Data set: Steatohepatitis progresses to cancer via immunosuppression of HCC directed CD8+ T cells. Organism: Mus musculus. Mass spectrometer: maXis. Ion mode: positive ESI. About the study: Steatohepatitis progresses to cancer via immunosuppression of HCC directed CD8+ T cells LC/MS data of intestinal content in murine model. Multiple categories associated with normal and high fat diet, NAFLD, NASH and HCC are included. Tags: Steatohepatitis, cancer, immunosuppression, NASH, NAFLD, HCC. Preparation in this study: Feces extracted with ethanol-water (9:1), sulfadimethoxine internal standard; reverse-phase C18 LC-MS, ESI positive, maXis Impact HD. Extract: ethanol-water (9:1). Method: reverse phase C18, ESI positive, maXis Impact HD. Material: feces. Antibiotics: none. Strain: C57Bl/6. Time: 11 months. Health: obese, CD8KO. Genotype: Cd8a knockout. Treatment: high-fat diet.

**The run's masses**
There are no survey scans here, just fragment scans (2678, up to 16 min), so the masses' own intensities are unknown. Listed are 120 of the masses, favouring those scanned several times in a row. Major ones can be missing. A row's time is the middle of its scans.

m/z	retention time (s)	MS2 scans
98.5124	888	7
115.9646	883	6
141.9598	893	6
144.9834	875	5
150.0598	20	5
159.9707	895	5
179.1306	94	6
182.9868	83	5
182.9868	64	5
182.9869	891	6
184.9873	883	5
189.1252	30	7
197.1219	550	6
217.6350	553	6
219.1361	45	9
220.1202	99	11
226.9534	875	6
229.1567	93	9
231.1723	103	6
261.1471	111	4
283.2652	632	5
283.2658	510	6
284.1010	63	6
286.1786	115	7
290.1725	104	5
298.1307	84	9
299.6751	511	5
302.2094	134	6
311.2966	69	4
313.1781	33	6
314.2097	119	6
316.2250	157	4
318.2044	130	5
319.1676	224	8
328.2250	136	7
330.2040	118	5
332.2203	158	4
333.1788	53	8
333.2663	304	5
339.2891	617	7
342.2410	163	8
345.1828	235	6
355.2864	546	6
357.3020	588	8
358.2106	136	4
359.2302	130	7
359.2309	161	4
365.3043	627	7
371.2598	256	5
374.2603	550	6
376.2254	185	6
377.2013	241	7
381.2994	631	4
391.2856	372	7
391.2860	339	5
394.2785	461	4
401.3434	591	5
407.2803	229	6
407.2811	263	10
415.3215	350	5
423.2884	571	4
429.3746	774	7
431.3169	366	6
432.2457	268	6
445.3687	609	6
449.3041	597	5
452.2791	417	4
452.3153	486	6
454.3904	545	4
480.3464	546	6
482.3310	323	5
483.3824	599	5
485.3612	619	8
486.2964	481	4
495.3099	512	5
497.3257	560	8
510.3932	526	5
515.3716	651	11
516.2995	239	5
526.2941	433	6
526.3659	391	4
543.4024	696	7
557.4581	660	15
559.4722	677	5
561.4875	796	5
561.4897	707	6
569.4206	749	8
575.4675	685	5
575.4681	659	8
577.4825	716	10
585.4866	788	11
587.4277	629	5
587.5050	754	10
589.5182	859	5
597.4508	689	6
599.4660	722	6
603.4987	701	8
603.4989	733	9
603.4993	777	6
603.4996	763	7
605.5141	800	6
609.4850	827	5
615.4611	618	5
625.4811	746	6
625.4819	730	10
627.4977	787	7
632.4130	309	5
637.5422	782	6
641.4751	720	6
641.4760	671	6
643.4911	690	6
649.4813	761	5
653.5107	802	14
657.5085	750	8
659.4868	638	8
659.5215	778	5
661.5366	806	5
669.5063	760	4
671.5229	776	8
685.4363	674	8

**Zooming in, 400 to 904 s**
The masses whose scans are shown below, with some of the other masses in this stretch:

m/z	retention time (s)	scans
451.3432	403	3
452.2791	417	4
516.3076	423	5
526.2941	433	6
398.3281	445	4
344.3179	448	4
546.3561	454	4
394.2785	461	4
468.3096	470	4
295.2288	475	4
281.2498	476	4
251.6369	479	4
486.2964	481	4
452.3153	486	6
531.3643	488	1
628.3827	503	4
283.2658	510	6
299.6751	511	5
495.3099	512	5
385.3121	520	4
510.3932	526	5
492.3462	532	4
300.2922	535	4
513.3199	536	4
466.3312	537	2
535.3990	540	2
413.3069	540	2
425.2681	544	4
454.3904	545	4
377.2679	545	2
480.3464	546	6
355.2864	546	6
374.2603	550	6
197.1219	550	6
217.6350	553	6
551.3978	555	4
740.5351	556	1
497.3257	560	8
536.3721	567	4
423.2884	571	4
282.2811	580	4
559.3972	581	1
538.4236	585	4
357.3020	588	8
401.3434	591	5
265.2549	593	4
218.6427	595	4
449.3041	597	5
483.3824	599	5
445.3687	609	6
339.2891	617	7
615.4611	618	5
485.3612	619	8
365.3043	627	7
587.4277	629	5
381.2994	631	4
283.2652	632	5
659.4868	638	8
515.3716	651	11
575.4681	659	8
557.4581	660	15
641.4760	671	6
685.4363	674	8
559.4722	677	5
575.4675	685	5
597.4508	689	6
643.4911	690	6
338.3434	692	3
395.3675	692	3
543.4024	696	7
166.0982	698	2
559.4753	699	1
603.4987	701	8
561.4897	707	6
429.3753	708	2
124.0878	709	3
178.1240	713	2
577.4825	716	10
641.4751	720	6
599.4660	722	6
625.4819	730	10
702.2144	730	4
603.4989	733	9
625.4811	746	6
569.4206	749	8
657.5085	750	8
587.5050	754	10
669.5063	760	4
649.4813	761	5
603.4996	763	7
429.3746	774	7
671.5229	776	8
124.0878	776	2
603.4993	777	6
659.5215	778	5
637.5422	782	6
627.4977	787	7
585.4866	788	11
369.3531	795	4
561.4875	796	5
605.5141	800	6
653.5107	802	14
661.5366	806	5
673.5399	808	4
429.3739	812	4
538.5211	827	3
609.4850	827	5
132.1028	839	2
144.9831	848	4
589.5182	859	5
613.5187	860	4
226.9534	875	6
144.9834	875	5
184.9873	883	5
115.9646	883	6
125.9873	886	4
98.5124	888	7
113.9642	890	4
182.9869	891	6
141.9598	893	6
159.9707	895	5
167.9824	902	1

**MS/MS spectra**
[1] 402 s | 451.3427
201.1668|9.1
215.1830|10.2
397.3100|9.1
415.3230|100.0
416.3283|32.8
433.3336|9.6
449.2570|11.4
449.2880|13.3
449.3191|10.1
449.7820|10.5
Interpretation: Ion formula C27H47O5+; adduct and structure open.
Fragment ions:
201.1668 = C15H21+
397.3100 = C27H41O2+
415.3230 = C27H43O3+
433.3336 = C27H45O4+

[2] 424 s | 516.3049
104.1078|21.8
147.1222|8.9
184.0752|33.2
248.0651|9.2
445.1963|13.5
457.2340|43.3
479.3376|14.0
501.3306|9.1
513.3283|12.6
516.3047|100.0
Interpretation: A weak lead: LPC 16:1, C24H48NO7P, [M+Na]+. A better scan would help confirm this.
Fragment ions:
104.1078 = C5H14NO+
457.2340 = C21H39NaO7P+
516.3047 = precursor

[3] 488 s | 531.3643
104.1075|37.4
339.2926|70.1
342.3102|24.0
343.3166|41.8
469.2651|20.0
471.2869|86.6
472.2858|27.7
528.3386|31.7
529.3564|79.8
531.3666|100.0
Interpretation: Small ions: 104.1075 C5H14NO+.

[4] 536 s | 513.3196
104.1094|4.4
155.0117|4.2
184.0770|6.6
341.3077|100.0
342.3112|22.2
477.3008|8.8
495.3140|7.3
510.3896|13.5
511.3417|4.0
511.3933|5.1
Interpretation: Likely the lipid LPG 18:0 (C24H49O9P, [M+H]+).
Fragment ions:
155.0117 = C3H8O5P+
341.3077 = C21H41O3+
477.3008 = C24H46O7P+
495.3140 = C24H48O8P+

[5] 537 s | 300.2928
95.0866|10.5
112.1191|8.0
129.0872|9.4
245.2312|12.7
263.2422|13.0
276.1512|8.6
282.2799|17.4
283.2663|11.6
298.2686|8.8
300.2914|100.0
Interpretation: Ion formula C18H38NO2+; adduct and structure open. A better scan would help confirm this.

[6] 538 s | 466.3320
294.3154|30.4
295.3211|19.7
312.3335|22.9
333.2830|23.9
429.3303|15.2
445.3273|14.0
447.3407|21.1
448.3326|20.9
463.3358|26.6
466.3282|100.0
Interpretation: Ion formula C23H49NO6P+; adduct and structure open. A better scan would help confirm this.

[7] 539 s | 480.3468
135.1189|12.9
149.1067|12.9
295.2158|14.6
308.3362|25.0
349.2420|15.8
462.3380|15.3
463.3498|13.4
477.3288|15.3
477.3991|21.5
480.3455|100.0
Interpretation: Best ion formula, uncertain: C24H51NO6P+. A better scan would help confirm this.

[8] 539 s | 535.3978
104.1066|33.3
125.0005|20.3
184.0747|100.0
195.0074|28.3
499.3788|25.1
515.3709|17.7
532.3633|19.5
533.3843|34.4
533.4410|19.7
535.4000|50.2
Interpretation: Losses from the precursor: 2 H2O to 499.3788. Small ions: 104.1066 C5H14NO+.

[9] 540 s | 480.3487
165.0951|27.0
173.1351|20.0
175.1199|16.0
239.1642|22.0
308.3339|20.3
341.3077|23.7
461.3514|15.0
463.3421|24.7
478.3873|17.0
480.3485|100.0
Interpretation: Best ion formula, uncertain: C24H51NO6P+. A better scan would help confirm this.

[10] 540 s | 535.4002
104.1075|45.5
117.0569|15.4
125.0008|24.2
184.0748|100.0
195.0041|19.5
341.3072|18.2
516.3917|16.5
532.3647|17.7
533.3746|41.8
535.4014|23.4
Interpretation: Small ions: 104.1075 C5H14NO+.

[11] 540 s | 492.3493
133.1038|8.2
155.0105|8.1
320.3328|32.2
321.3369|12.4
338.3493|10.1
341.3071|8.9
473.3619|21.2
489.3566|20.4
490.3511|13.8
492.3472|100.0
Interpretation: Ion formula C25H51NO6P+; adduct and structure open. A better scan would help confirm this.

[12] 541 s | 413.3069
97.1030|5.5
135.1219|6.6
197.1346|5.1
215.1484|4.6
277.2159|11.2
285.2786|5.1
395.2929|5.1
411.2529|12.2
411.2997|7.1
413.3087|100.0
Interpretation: Best ion formula, uncertain: C27H41O3+.

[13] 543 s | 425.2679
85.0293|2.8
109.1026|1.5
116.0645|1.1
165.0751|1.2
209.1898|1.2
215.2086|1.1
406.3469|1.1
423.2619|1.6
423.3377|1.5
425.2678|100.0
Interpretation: Best ion formula, uncertain: C20H42O7P+. A better scan would help confirm this.

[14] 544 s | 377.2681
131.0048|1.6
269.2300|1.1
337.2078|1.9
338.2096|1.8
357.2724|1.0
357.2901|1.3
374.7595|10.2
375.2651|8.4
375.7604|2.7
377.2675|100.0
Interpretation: Best ion formula, uncertain: C21H38NaO4+. A better scan would help confirm this.

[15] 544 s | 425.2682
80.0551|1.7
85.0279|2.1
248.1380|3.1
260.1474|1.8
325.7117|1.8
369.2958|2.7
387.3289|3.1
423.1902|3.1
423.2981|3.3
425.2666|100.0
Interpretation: Best ion formula, uncertain: C20H42O7P+. A better scan would help confirm this.

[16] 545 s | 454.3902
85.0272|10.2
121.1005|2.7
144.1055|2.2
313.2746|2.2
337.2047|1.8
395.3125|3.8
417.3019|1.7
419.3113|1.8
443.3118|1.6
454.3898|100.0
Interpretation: Best ion formula, uncertain: C27H52NO4+.

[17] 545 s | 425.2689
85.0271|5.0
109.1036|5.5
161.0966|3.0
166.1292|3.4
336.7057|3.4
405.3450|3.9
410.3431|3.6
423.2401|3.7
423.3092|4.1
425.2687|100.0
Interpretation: Best ion formula, uncertain: C20H42O7P+. A better scan would help confirm this.

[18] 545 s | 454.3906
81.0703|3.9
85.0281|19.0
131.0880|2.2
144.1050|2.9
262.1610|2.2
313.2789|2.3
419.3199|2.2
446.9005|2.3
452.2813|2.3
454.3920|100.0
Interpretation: Best ion formula, uncertain: C27H52NO4+.
Fragment ions:
81.0703 = C6H9+
85.0281 = C4H5O2+
454.3920 = precursor

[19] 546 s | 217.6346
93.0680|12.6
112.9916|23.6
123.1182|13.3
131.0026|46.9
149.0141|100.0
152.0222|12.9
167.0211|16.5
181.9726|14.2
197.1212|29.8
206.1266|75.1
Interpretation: Unassigned.

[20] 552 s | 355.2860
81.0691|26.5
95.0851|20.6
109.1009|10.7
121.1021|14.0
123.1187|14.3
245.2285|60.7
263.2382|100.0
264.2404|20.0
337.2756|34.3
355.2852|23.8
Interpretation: MG 18:2, C21H38O4, [M+H]+ (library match).
Fragment ions:
81.0691 = C6H9+
95.0851 = C7H11+
109.1009 = C8H13+
121.1021 = C9H13+
123.1187 = C9H15+
245.2285 = C18H29+
263.2382 = C18H31O+
337.2756 = C21H37O3+
355.2852 = precursor

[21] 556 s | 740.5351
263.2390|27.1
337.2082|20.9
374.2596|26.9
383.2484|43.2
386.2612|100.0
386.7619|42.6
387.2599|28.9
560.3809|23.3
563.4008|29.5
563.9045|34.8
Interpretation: Unknown.

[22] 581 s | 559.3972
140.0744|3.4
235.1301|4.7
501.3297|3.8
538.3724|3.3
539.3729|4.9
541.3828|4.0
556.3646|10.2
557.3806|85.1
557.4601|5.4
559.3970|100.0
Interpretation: Ranked ion formulas (unconfirmed): C29H55N2O8+ 0.33.

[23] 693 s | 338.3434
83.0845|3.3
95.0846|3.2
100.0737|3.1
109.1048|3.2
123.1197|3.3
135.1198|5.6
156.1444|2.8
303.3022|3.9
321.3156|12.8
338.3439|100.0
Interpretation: Likely formula C22H43NO ([M+H]+, ion C22H44NO+).

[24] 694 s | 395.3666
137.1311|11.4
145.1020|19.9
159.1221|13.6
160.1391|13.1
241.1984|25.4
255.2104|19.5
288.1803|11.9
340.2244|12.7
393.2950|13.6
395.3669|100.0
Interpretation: Small ions: 145.1020 C11H13+. Ranked ion formulas (unconfirmed): C24H47N2O2+ 0.14.

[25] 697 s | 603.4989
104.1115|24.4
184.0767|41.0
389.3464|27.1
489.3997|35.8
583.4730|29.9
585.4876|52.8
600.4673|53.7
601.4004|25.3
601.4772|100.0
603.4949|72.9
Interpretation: Losses from the precursor: H2O to 585.4876.

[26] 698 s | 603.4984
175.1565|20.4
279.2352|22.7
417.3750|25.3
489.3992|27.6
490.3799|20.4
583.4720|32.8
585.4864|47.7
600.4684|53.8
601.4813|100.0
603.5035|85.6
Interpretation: Best ion formula, uncertain: C38H67O5+.

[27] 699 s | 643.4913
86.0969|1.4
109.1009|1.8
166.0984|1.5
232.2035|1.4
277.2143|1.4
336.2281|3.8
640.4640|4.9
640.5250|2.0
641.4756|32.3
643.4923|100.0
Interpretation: Best ion formula, uncertain: C38H68NaO6+. A better scan would help confirm this.

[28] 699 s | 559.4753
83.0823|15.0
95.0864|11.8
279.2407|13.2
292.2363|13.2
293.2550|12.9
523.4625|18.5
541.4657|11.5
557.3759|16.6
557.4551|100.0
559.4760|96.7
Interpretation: Best ion formula, uncertain: C36H63O4+.

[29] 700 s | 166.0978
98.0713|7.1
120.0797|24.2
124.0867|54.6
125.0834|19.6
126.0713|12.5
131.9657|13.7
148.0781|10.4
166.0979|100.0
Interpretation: Likely formula C8H11N3O ([M+H]+, ion C8H12N3O+). A better scan would help confirm this.
Fragment ions:
98.0713 = C4H8N3+
124.0867 = C6H10N3+
166.0979 = precursor

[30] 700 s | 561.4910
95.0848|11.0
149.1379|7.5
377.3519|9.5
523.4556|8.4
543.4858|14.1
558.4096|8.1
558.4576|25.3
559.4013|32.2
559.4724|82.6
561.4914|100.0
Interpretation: Best ion formula, uncertain: C36H65O4+.

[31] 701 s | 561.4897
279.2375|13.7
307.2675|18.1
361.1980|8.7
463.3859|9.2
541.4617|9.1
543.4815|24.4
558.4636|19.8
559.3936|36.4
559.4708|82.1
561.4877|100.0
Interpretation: Best ion formula, uncertain: C36H65O4+.

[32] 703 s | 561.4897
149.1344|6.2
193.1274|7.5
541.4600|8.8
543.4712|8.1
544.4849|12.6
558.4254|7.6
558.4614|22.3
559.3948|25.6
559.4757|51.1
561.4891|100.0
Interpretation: Best ion formula, uncertain: C36H65O4+.

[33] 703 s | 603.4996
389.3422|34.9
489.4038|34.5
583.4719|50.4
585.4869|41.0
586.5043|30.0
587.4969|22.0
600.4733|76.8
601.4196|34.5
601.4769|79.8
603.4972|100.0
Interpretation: Best ion formula, uncertain: C38H67O5+.

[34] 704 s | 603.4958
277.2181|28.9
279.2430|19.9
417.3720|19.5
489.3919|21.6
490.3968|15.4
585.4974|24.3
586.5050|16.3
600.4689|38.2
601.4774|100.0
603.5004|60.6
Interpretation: Best ion formula, uncertain: C38H67O5+. A better scan would help confirm this.

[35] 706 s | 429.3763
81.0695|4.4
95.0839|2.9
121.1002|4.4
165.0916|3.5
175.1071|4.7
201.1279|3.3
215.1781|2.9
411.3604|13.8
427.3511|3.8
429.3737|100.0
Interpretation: Best ion formula, uncertain: C29H49O2+. A better scan would help confirm this.

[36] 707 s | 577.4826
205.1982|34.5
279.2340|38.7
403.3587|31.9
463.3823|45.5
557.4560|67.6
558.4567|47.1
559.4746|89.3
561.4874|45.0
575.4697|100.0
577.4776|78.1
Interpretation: Losses from the precursor: H2O to 559.4746. Ranked ion formulas (unconfirmed): C36H65O5+ 0.75; C31H65N2O7+ 0.15; C34H66NaO5+ 0.10. Assuming C36H65O5+: fragment formulas: 559.4746 C36H63O4+, 463.3823 C29H51O4+, 403.3587 C27H47O2+, 279.2340 C18H31O2+.

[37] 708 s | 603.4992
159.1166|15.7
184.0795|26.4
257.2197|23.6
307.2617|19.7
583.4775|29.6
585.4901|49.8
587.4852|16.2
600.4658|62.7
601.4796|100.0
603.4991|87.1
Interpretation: Best ion formula, uncertain: C38H67O5+.

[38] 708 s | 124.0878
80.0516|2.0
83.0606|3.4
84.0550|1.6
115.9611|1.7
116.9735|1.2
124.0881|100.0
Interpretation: Ion formula C6H10N3+; adduct and structure open.

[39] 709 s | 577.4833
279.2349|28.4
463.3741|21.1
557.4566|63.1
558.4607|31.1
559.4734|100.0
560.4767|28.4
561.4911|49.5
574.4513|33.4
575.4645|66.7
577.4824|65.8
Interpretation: Best ion formula, uncertain: C36H65O5+.

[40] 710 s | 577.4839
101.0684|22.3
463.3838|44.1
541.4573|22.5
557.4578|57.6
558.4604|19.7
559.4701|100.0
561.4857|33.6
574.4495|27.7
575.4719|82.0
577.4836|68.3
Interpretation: Best ion formula, uncertain: C36H65O5+.

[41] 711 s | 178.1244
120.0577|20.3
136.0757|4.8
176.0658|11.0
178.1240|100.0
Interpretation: Likely formula C11H15NO ([M+H]+, ion C11H16NO+). A better scan would help confirm this.
Ranked candidates:
7-methoxy-2-methyl-1,2,3,4-tetrahydroquinoline, COc1ccc2c(c1)NC(C)CC2 as [M+H]+: 0.05
Deterenol, CC(C)NCC(O)c1ccc(O)cc1 as [M+H-H2O]+: 0.04
Cc1cc(NC=O)ccc1C(C)C as [M+H]+ (in silico): 0.03
none of these: 0.88
Fragment ions:
136.0757 = C8H10NO+
178.1240 = precursor

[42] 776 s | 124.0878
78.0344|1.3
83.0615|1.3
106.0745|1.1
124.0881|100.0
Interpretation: Ion formula C6H10N3+; adduct and structure open.
Fragment ions:
78.0344 = C5H4N+
83.0615 = C4H7N2+
124.0881 = precursor

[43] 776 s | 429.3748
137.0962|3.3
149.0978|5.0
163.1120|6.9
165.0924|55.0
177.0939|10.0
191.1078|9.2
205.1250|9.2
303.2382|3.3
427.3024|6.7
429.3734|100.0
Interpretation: Ion formula C29H49O2+; adduct and structure open.
Ranked candidates:
Cc1c(C)c2c(c(C)c1O)C=CC(C)(CCCC(C)CCCC(C)CCCC(C)C)O2 as [M+H]+: 0.12
Tocopherylquinone, CC1=C(C)C(=O)C(CCC(C)(O)CCCC(C)CCCC(C)CCCC(C)C)=C(C)C1=O as [M+H-H2O]+: 0.09
Cc1c(C)c2c(c(C)c1O)CCC(C)(CCCC(C)CCCC(C)CCCC(C)(C)O)O2 as [M+H-H2O]+: 0.04
13-hydroxy-alpha-tocopherol, Cc1c(C)c2c(c(C)c1O)CCC(C)(CCCC(C)CCCC(C)CCCC(C)CO)O2 as [M+H-H2O]+: 0.03
none of these: 0.72
Fragment ions:
137.0962 = C9H13O+
149.0978 = C10H13O+
163.1120 = C11H15O+
165.0924 = C10H13O2+
191.1078 = C12H15O2+
205.1250 = C13H17O2+
429.3734 = precursor

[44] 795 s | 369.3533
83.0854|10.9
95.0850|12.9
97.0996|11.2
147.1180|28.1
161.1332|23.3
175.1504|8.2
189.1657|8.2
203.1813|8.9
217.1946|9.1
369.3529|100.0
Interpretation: Ion formula C27H45+; adduct and structure open.
Ranked candidates:
Cholesterol, CC(C)CCCC(C)C1CCC2C3CC=C4CC(O)CCC4(C)C3CCC12C as [M+H-H2O]+: 0.07
CC(C)=CCCC(C)C1CCC2C3CC=C4CCCCC4(C)C3CCC12C as [M+H]+: 0.06
9,10-seco-5,7,10(19)-cholestatriene, C=C1CCCCC1=CC=C1CCCC2(C)C1CCC2C(C)CCCC(C)C as [M+H]+: 0.05
none of these: 0.82
Fragment ions:
83.0854 = C6H11+
95.0850 = C7H11+
147.1180 = C11H15+
161.1332 = C12H17+
175.1504 = C13H19+
189.1657 = C14H21+
203.1813 = C15H23+
217.1946 = C16H25+
369.3529 = precursor

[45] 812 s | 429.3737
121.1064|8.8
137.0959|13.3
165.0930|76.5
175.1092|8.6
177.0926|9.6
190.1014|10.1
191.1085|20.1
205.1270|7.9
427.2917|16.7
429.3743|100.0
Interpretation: Ion formula C29H49O2+; adduct and structure open.
Fragment ions:
137.0959 = C9H13O+
165.0930 = C10H13O2+
177.0926 = C11H13O2+
191.1085 = C12H15O2+
429.3743 = precursor

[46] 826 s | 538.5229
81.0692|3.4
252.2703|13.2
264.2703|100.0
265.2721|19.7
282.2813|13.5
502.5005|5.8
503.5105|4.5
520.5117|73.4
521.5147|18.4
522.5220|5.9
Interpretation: Cer 18:1;O2/16:0, C34H67NO3, [M+H]+; ceramide by its class-specific fragments. Double-bond positions are not determined.
Fragment ions:
252.2703 = C17H34N+
264.2703 = C18H34N+
282.2813 = C18H36NO+
502.5005 = C34H64NO+
520.5117 = C34H66NO2+

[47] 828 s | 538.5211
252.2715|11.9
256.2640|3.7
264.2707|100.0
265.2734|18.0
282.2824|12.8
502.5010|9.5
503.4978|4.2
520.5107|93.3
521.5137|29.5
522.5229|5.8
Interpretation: Cer 18:1;O2/16:0, C34H67NO3, [M+H]+; ceramide by its class-specific fragments.
Fragment ions:
252.2715 = C17H34N+
264.2707 = C18H34N+
282.2824 = C18H36NO+
502.5010 = C34H64NO+
520.5107 = C34H66NO2+

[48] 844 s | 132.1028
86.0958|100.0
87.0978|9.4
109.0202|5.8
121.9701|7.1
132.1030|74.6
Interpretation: Likely formula C6H13NO2 ([M+H]+, ion C6H14NO2+).
Ranked candidates for C6H13NO2 [M+H]+:
Leucine, CC(C)CC(N)C(=O)O: 0.26
Isoleucine, CCC(C)C(N)C(=O)O: 0.08
none of these: 0.66
Fragment ions:
86.0958 = C5H12N+
132.1030 = precursor

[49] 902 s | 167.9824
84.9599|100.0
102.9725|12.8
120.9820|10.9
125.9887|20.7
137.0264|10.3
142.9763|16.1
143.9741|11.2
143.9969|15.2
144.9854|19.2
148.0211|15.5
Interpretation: Likely inorganic or metal-containing ion. A better scan would help confirm this.

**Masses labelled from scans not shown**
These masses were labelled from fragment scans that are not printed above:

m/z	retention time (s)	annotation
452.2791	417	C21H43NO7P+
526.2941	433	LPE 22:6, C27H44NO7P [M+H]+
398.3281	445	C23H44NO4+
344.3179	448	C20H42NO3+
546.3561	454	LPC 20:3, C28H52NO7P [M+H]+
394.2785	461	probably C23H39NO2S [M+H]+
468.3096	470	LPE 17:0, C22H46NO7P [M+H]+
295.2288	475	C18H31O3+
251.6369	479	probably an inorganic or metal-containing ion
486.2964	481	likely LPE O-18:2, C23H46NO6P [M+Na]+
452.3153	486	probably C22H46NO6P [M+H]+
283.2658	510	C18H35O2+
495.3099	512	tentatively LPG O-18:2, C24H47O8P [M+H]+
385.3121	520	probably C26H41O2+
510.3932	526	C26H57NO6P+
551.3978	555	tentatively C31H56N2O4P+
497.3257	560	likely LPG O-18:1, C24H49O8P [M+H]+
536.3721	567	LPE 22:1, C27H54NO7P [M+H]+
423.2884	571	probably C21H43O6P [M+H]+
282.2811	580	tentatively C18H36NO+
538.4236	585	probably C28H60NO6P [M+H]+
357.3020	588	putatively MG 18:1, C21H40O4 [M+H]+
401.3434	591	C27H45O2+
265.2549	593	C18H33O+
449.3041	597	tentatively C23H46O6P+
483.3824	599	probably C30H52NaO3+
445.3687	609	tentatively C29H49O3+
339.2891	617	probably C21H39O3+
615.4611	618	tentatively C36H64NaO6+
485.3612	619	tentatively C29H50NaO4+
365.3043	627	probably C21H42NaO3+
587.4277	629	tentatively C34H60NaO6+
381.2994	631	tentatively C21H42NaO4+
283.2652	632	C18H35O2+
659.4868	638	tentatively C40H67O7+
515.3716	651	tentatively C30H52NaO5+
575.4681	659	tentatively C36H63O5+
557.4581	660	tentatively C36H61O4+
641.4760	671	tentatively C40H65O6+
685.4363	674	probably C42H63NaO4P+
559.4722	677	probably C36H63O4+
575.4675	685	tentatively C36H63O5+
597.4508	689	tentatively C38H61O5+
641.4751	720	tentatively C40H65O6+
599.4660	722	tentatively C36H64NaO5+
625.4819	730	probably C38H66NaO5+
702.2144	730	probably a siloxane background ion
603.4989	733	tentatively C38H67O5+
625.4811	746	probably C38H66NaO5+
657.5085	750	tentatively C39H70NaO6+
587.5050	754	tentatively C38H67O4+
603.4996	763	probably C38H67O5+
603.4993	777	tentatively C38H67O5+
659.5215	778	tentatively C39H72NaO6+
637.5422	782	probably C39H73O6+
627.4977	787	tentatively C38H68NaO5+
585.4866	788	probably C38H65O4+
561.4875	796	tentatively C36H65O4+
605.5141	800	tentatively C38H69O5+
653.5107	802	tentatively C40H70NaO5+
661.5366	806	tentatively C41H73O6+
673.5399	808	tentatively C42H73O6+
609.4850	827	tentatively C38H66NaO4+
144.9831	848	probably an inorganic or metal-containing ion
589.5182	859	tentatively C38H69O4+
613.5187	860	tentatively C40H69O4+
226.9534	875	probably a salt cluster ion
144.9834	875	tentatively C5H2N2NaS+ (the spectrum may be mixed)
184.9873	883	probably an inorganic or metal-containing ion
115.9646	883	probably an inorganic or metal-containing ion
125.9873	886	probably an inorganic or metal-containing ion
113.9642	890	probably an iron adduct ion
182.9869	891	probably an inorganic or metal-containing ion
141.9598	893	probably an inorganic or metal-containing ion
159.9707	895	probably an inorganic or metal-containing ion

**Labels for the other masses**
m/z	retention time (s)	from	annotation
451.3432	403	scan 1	C27H47O5+
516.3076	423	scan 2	tentatively LPC 16:1, C24H48NO7P [M+Na]+
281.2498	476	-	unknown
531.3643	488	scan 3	unknown
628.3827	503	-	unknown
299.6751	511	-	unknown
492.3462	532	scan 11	probably C25H51NO6P+
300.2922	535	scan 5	probably C18H38NO2+
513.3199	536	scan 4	likely LPG 18:0, C24H49O9P [M+H]+
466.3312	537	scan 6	probably C23H49NO6P+
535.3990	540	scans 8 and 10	unknown
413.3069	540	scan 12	tentatively C27H41O3+
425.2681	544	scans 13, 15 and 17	tentatively C20H42O7P+
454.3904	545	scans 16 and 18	tentatively C27H52NO4+
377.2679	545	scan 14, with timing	probably [M+Na]+ of the molecule that gives 355.2864 (putatively MG 18:2)
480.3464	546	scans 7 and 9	tentatively C24H51NO6P+
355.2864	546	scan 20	putatively MG 18:2, C21H38O4 [M+H]+
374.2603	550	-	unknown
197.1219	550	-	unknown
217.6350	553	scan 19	unknown
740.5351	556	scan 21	unknown
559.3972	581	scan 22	unknown
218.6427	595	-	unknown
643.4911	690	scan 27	tentatively C38H68NaO6+
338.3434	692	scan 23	probably C22H43NO [M+H]+
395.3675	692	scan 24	unknown
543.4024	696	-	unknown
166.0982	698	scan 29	probably C8H11N3O [M+H]+
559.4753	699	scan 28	tentatively C36H63O4+
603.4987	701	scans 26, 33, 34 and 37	tentatively C38H67O5+
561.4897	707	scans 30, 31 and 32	tentatively C36H65O4+
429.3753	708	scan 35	tentatively C29H49O2+
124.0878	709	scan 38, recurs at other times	probably C6H10N3+ (perhaps background, or a peak's tail)
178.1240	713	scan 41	probably C11H15NO [M+H]+
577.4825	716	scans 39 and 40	tentatively C36H65O5+
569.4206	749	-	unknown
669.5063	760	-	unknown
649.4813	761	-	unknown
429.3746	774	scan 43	C29H49O2+
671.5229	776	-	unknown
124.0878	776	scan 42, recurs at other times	C6H10N3+ (perhaps background, or a peak's tail)
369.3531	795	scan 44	C27H45+
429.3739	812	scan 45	C29H49O2+
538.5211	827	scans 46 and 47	Cer 18:1;O2/16:0, C34H67NO3 [M+H]+
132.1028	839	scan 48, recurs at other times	probably C6H13NO2 [M+H]+ (perhaps background, or a peak's tail)
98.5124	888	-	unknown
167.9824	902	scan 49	probably an inorganic or metal-containing ion

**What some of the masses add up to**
- At 546 s, 2 masses probably come from one molecule, putatively MG 18:2 (C21H38O4): 355.2864 [M+H]+ and 377.2679 [M+Na]+.